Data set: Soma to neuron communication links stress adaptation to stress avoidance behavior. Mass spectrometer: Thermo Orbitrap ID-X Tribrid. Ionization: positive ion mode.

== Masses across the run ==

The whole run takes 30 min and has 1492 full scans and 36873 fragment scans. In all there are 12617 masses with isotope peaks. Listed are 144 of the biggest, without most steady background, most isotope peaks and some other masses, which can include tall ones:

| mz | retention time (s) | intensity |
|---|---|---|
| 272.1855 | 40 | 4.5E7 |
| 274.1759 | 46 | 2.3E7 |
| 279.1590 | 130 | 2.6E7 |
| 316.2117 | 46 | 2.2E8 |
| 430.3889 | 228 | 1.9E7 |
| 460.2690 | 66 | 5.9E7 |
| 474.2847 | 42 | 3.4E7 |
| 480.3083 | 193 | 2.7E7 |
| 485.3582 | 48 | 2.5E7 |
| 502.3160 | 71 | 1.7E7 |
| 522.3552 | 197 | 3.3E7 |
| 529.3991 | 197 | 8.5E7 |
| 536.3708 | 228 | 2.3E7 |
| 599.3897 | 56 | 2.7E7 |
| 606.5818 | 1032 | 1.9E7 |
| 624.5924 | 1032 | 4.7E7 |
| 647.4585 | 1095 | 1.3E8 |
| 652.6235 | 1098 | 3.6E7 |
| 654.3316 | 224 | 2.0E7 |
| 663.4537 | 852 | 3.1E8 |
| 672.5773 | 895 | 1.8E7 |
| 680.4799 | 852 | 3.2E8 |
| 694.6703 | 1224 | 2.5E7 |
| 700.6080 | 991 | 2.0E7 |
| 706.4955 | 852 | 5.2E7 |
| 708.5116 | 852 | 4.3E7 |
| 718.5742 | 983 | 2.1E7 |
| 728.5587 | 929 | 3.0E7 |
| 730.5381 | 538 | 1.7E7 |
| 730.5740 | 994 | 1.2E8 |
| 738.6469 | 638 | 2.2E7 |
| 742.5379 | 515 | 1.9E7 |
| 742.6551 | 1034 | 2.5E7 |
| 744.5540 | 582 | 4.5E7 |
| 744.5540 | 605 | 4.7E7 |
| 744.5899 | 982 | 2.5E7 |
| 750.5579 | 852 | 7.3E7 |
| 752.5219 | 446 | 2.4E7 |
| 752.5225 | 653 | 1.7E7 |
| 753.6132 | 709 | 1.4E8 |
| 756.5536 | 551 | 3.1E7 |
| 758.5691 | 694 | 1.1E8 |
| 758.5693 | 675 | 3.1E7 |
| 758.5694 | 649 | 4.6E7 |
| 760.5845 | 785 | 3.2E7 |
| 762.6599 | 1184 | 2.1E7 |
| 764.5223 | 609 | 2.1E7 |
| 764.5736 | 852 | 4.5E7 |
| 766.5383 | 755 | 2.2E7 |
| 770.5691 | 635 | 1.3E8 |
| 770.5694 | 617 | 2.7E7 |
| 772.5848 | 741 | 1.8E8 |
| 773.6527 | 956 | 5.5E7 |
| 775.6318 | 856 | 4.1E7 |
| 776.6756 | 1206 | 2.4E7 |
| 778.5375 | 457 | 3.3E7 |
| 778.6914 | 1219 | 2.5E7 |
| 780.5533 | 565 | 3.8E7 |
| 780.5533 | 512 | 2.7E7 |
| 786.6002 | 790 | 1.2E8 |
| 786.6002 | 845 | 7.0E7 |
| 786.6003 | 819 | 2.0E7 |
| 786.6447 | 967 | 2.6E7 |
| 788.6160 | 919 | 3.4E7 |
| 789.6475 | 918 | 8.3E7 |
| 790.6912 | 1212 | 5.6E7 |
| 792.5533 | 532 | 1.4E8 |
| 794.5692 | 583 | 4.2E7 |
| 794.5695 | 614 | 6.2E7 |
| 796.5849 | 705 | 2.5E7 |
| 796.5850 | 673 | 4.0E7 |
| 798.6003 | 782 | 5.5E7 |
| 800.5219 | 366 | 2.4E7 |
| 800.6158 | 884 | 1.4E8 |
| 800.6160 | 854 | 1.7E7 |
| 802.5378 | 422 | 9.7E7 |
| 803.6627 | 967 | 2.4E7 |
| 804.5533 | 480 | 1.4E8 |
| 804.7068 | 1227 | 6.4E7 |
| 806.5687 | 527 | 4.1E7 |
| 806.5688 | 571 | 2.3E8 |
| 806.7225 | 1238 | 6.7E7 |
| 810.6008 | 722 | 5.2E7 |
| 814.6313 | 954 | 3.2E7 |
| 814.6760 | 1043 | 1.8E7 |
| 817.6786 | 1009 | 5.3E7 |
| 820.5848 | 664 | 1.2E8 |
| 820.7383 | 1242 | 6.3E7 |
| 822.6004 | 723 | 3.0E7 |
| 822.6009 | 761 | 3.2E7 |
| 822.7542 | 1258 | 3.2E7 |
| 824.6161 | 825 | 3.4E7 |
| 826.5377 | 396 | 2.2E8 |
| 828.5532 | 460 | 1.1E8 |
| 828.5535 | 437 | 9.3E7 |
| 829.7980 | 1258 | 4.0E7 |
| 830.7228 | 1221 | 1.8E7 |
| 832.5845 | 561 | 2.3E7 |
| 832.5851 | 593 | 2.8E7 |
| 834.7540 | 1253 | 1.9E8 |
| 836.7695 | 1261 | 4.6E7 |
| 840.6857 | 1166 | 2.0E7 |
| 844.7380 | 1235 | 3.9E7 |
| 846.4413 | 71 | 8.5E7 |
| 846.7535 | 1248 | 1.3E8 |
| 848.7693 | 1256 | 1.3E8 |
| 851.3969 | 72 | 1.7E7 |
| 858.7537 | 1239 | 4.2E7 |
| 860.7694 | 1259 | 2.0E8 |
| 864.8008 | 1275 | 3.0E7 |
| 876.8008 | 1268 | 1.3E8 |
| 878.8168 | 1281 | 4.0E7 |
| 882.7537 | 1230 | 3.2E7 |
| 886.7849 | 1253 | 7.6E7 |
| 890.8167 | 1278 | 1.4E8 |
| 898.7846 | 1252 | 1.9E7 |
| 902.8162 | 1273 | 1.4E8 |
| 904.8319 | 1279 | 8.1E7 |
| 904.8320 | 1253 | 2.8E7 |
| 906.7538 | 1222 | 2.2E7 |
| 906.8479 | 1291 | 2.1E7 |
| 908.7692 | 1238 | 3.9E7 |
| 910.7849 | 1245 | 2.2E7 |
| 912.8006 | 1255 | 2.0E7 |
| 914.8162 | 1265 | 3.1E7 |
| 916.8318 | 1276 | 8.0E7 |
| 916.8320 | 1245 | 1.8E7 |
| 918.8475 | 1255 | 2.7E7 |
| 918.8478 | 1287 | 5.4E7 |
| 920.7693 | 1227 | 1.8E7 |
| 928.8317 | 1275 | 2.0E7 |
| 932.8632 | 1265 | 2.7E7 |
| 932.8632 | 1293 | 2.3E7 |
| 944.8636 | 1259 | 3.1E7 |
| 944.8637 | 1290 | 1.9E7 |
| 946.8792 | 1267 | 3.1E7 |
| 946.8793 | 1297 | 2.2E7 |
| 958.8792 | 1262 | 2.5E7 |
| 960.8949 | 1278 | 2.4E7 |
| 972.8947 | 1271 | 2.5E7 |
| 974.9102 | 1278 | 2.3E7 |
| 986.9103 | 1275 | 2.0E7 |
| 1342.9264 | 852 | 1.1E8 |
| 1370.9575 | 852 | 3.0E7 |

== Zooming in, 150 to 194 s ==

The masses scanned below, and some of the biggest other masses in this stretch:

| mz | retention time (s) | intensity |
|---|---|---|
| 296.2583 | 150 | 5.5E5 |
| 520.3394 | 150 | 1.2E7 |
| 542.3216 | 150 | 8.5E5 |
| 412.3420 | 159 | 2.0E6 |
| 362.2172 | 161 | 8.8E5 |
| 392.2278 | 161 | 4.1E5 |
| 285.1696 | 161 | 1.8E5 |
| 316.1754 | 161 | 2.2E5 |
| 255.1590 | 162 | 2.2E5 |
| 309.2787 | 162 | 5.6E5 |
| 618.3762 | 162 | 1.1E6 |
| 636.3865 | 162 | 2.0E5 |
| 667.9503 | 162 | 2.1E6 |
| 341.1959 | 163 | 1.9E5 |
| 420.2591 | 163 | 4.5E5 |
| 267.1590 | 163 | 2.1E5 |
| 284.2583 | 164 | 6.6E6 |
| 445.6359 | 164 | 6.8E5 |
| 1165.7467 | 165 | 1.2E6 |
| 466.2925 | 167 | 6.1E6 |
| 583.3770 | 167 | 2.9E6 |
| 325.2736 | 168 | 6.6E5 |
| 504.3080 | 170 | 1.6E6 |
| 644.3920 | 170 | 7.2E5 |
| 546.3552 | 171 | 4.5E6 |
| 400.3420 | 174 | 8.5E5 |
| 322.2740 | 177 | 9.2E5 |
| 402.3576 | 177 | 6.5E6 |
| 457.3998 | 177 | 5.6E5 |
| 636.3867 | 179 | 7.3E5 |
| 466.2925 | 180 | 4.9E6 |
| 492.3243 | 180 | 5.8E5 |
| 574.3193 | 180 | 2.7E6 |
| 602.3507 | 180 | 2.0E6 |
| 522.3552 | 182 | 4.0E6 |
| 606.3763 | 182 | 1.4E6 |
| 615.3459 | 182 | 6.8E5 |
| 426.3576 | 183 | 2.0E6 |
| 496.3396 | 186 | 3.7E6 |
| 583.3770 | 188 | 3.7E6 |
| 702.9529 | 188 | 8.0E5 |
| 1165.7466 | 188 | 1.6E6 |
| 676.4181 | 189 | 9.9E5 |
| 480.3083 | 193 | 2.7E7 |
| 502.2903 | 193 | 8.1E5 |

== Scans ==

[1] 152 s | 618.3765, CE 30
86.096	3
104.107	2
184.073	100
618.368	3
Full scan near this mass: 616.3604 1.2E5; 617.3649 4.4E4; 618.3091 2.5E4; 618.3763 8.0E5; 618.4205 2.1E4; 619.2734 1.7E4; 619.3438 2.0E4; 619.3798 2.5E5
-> Tentative composition C31H57NO9P+.
Assigned peaks:
618.368 C31H57NO9P+ (precursor)
184.073 C5H15NO4P+

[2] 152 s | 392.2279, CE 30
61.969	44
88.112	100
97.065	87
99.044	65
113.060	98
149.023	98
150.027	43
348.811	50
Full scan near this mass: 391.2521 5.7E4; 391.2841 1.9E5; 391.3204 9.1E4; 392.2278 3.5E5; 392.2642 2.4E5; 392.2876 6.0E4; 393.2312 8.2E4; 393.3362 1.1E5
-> Tentative composition C18H34NO8+. The spectrum may be mixed.
Assigned peaks:
149.023 C8H5O3+
113.060 C6H9O2+
99.044 C5H7O2+
97.065 C6H9O+

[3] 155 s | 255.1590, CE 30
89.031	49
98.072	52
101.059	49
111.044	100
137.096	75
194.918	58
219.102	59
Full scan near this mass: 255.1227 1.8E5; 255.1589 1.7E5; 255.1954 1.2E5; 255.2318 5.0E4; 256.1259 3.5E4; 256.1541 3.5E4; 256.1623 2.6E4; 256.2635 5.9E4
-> Tentative composition C14H23O4+. The spectrum may be mixed.
Assigned peaks:
137.096 C9H13O+
111.044 C6H7O2+
101.059 C5H9O2+

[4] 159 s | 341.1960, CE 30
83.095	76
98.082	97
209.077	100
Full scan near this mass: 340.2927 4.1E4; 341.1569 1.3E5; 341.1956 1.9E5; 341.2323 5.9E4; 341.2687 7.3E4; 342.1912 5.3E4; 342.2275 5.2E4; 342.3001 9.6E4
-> Tentative composition C18H29O6+. This scan alone may not settle the call. Much of the strong signal is not assigned to this ion. The spectrum may be mixed.

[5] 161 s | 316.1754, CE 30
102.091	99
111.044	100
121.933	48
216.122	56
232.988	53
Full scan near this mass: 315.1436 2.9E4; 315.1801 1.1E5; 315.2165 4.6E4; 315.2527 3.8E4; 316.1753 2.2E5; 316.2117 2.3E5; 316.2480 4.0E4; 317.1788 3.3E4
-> Tentative composition C15H26NO6+. The spectrum may be mixed.
Assigned peaks:
216.122 C10H18NO4+
111.044 C6H7O2+
102.091 C5H12NO+

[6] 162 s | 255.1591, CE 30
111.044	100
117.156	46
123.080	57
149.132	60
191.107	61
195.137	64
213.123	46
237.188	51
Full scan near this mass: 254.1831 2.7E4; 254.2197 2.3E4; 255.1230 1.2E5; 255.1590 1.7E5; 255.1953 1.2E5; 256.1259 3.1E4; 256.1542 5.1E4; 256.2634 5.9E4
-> Tentative composition C14H23O4+. The spectrum may be mixed.
Assigned peaks:
195.137 C12H19O2+
191.107 C12H15O2+
149.132 C11H17+
123.080 C8H11O+
111.044 C6H7O2+

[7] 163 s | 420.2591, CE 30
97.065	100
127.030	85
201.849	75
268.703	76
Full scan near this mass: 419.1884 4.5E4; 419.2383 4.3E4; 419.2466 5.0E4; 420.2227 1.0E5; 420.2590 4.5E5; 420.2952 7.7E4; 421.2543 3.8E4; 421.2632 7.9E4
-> Tentative composition C20H38NO8+. Much of the strong signal is not assigned to this ion.

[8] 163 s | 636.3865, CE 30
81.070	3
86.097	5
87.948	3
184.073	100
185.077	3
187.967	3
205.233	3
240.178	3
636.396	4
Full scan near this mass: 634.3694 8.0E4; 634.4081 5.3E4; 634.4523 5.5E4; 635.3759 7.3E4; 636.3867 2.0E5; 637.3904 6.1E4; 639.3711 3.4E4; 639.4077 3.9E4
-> Tentative composition C31H59NO10P+.
Assigned peaks:
184.073 C5H15NO4P+
86.097 C5H12N+

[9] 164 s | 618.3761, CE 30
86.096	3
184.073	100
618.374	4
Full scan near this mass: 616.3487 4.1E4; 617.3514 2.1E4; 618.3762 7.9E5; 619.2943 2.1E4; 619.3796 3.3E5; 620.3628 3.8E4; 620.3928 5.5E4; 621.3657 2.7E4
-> Tentative composition C31H57NO9P+.
Assigned peaks:
618.374 C31H57NO9P+ (precursor)
184.073 C5H15NO4P+

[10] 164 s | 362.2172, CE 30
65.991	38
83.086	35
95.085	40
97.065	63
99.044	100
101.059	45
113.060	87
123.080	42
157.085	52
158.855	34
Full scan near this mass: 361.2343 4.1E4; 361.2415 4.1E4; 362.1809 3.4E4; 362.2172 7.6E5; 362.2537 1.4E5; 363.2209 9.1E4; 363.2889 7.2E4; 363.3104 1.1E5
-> C17H32NO7+; most likely C17H28O7 as [M+NH4]+. No structure assigned.
Assigned peaks:
157.085 C8H13O3+
123.080 C8H11O+
113.060 C6H9O2+
101.059 C5H9O2+
99.044 C5H7O2+
97.065 C6H9O+
95.085 C7H11+
83.086 C6H11+

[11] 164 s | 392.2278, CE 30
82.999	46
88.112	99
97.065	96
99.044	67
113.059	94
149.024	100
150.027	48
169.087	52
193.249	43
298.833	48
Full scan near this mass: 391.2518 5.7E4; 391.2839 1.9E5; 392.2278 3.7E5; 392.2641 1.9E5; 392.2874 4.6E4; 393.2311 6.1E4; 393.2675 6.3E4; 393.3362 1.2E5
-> Tentative composition C18H34NO8+.
Assigned peaks:
149.024 C8H5O3+
113.059 C6H9O2+
99.044 C5H7O2+
97.065 C6H9O+

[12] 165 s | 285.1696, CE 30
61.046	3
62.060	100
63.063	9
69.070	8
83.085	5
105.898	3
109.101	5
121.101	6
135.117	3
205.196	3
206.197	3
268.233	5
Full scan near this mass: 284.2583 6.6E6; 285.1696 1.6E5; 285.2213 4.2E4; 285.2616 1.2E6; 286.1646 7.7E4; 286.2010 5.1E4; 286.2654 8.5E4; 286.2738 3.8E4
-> Tentative composition C15H25O5+. This scan alone may not settle the call. Much of the strong signal is not assigned to this ion. The spectrum may be mixed.

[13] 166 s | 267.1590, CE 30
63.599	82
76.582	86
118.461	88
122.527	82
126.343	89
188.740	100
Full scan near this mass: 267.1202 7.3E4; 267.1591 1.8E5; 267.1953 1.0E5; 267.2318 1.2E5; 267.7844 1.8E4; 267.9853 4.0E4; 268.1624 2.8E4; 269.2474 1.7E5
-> Composition C15H23O4+; not identified further. This scan alone may not settle the call. Much of the strong signal is not assigned to this ion. The spectrum may be mixed.

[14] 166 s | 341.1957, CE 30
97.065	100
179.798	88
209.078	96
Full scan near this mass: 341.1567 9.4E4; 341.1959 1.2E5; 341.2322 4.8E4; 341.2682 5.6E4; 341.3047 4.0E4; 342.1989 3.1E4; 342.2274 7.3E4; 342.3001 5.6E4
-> Tentative composition C18H29O6+. This scan alone may not settle the call. The spectrum may be mixed.

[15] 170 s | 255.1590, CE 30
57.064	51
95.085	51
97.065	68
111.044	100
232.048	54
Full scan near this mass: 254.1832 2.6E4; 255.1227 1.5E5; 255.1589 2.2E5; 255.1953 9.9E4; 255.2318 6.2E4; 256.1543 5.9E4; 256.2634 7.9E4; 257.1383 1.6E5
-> Tentative composition C14H23O4+. The spectrum may be mixed.
Chance of each structure for C14H22O4 [M+H]+:
CCOC(=O)C1=CC(OC(CC)CC)C2OC2C1: 0.27
COC1CC(OCC2C=CCCC2)C2COC1O2: 0.06
COC(=O)C1CCCC12OC1CCCCCC1O2: 0.04
none of these: 0.63
Assigned peaks:
111.044 C6H7O2+
97.065 C6H9O+
95.085 C7H11+

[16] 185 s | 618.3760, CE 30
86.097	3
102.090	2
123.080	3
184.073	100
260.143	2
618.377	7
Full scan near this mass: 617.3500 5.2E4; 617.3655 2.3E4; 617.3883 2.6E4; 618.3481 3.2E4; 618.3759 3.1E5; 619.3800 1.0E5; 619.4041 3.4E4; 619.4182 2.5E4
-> Tentative composition C31H57NO9P+. Class: Glycerophospholipids.
Assigned peaks:
618.377 C31H57NO9P+ (precursor)
184.073 C5H15NO4P+

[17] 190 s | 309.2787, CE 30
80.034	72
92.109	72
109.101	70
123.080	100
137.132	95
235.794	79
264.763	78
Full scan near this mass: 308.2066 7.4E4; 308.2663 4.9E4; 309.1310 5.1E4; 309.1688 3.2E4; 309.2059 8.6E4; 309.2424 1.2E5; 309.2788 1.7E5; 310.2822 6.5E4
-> Composition C20H37O2+; not identified further. The spectrum may be mixed.

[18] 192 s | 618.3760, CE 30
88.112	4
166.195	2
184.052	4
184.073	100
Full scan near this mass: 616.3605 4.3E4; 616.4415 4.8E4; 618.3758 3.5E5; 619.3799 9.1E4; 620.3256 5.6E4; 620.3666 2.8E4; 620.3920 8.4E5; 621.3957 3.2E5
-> Tentative composition C31H57NO9P+. Class: Glycerophospholipids.
Assigned peaks:
184.073 C5H15NO4P+
88.112 C5H14N+

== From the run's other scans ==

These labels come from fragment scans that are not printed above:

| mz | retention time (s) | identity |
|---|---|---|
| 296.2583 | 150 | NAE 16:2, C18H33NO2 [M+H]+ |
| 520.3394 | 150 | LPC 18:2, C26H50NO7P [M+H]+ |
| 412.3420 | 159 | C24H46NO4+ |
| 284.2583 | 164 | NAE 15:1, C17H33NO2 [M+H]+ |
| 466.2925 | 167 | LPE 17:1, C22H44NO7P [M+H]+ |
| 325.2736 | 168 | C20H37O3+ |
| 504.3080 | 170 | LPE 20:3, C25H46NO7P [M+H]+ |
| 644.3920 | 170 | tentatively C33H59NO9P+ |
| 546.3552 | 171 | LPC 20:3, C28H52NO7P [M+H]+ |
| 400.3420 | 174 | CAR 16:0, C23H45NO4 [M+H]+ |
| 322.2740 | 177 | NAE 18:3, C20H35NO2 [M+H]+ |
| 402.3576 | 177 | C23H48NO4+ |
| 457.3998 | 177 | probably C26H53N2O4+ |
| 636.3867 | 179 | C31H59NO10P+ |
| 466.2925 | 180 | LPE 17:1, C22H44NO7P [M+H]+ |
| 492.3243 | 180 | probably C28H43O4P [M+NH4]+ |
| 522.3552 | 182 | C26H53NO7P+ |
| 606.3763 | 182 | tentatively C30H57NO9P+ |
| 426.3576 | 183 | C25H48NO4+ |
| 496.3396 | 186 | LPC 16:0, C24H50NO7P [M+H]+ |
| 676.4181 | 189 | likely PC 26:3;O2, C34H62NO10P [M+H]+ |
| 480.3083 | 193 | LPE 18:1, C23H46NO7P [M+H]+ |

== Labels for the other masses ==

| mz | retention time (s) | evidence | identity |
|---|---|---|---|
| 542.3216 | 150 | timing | probably [M+Na]+ of the molecule that gives 520.3394 (LPC 18:2) |
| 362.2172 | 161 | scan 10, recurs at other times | probably C17H28O7 [M+NH4]+ (perhaps background, or a peak's tail) |
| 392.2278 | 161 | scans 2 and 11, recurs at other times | tentatively C18H34NO8+ (the spectrum may be mixed) (perhaps background, or a peak's tail) |
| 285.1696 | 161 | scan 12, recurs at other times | tentatively C15H25O5+ (the spectrum may be mixed) (perhaps background, or a peak's tail) |
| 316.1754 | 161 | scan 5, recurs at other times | tentatively C15H26NO6+ (the spectrum may be mixed) (perhaps background, or a peak's tail) |
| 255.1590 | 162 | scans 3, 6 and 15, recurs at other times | tentatively C14H23O4+ (the spectrum may be mixed) (perhaps background, or a peak's tail) |
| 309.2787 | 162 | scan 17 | probably C20H37O2+ (the spectrum may be mixed) |
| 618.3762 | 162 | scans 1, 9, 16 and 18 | tentatively C31H57NO9P+ |
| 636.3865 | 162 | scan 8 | tentatively C31H59NO10P+ |
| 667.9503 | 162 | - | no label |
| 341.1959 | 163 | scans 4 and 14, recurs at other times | tentatively C18H29O6+ (the spectrum may be mixed) (perhaps background, or a peak's tail) |
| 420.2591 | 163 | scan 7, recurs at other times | tentatively C20H38NO8+ (the spectrum may be mixed) (perhaps background, or a peak's tail) |
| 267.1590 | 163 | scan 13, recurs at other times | probably C15H23O4+ (the spectrum may be mixed) (perhaps background, or a peak's tail) |
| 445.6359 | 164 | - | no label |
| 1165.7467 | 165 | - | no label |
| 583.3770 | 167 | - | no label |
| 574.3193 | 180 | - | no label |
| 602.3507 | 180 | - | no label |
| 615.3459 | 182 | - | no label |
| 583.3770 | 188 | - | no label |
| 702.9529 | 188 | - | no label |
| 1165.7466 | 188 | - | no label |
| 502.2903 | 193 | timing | probably [M+Na]+ of the molecule that gives 480.3083 (LPE 18:1) |

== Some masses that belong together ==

- At 150 s, 2 masses probably come from one molecule, LPC 18:2 (C26H50NO7P): 520.3394 [M+H]+ and 542.3216 [M+Na]+.
- At 193 s, 2 masses probably come from one molecule, LPE 18:1 (C23H46NO7P): 480.3083 [M+H]+ and 502.2903 [M+Na]+.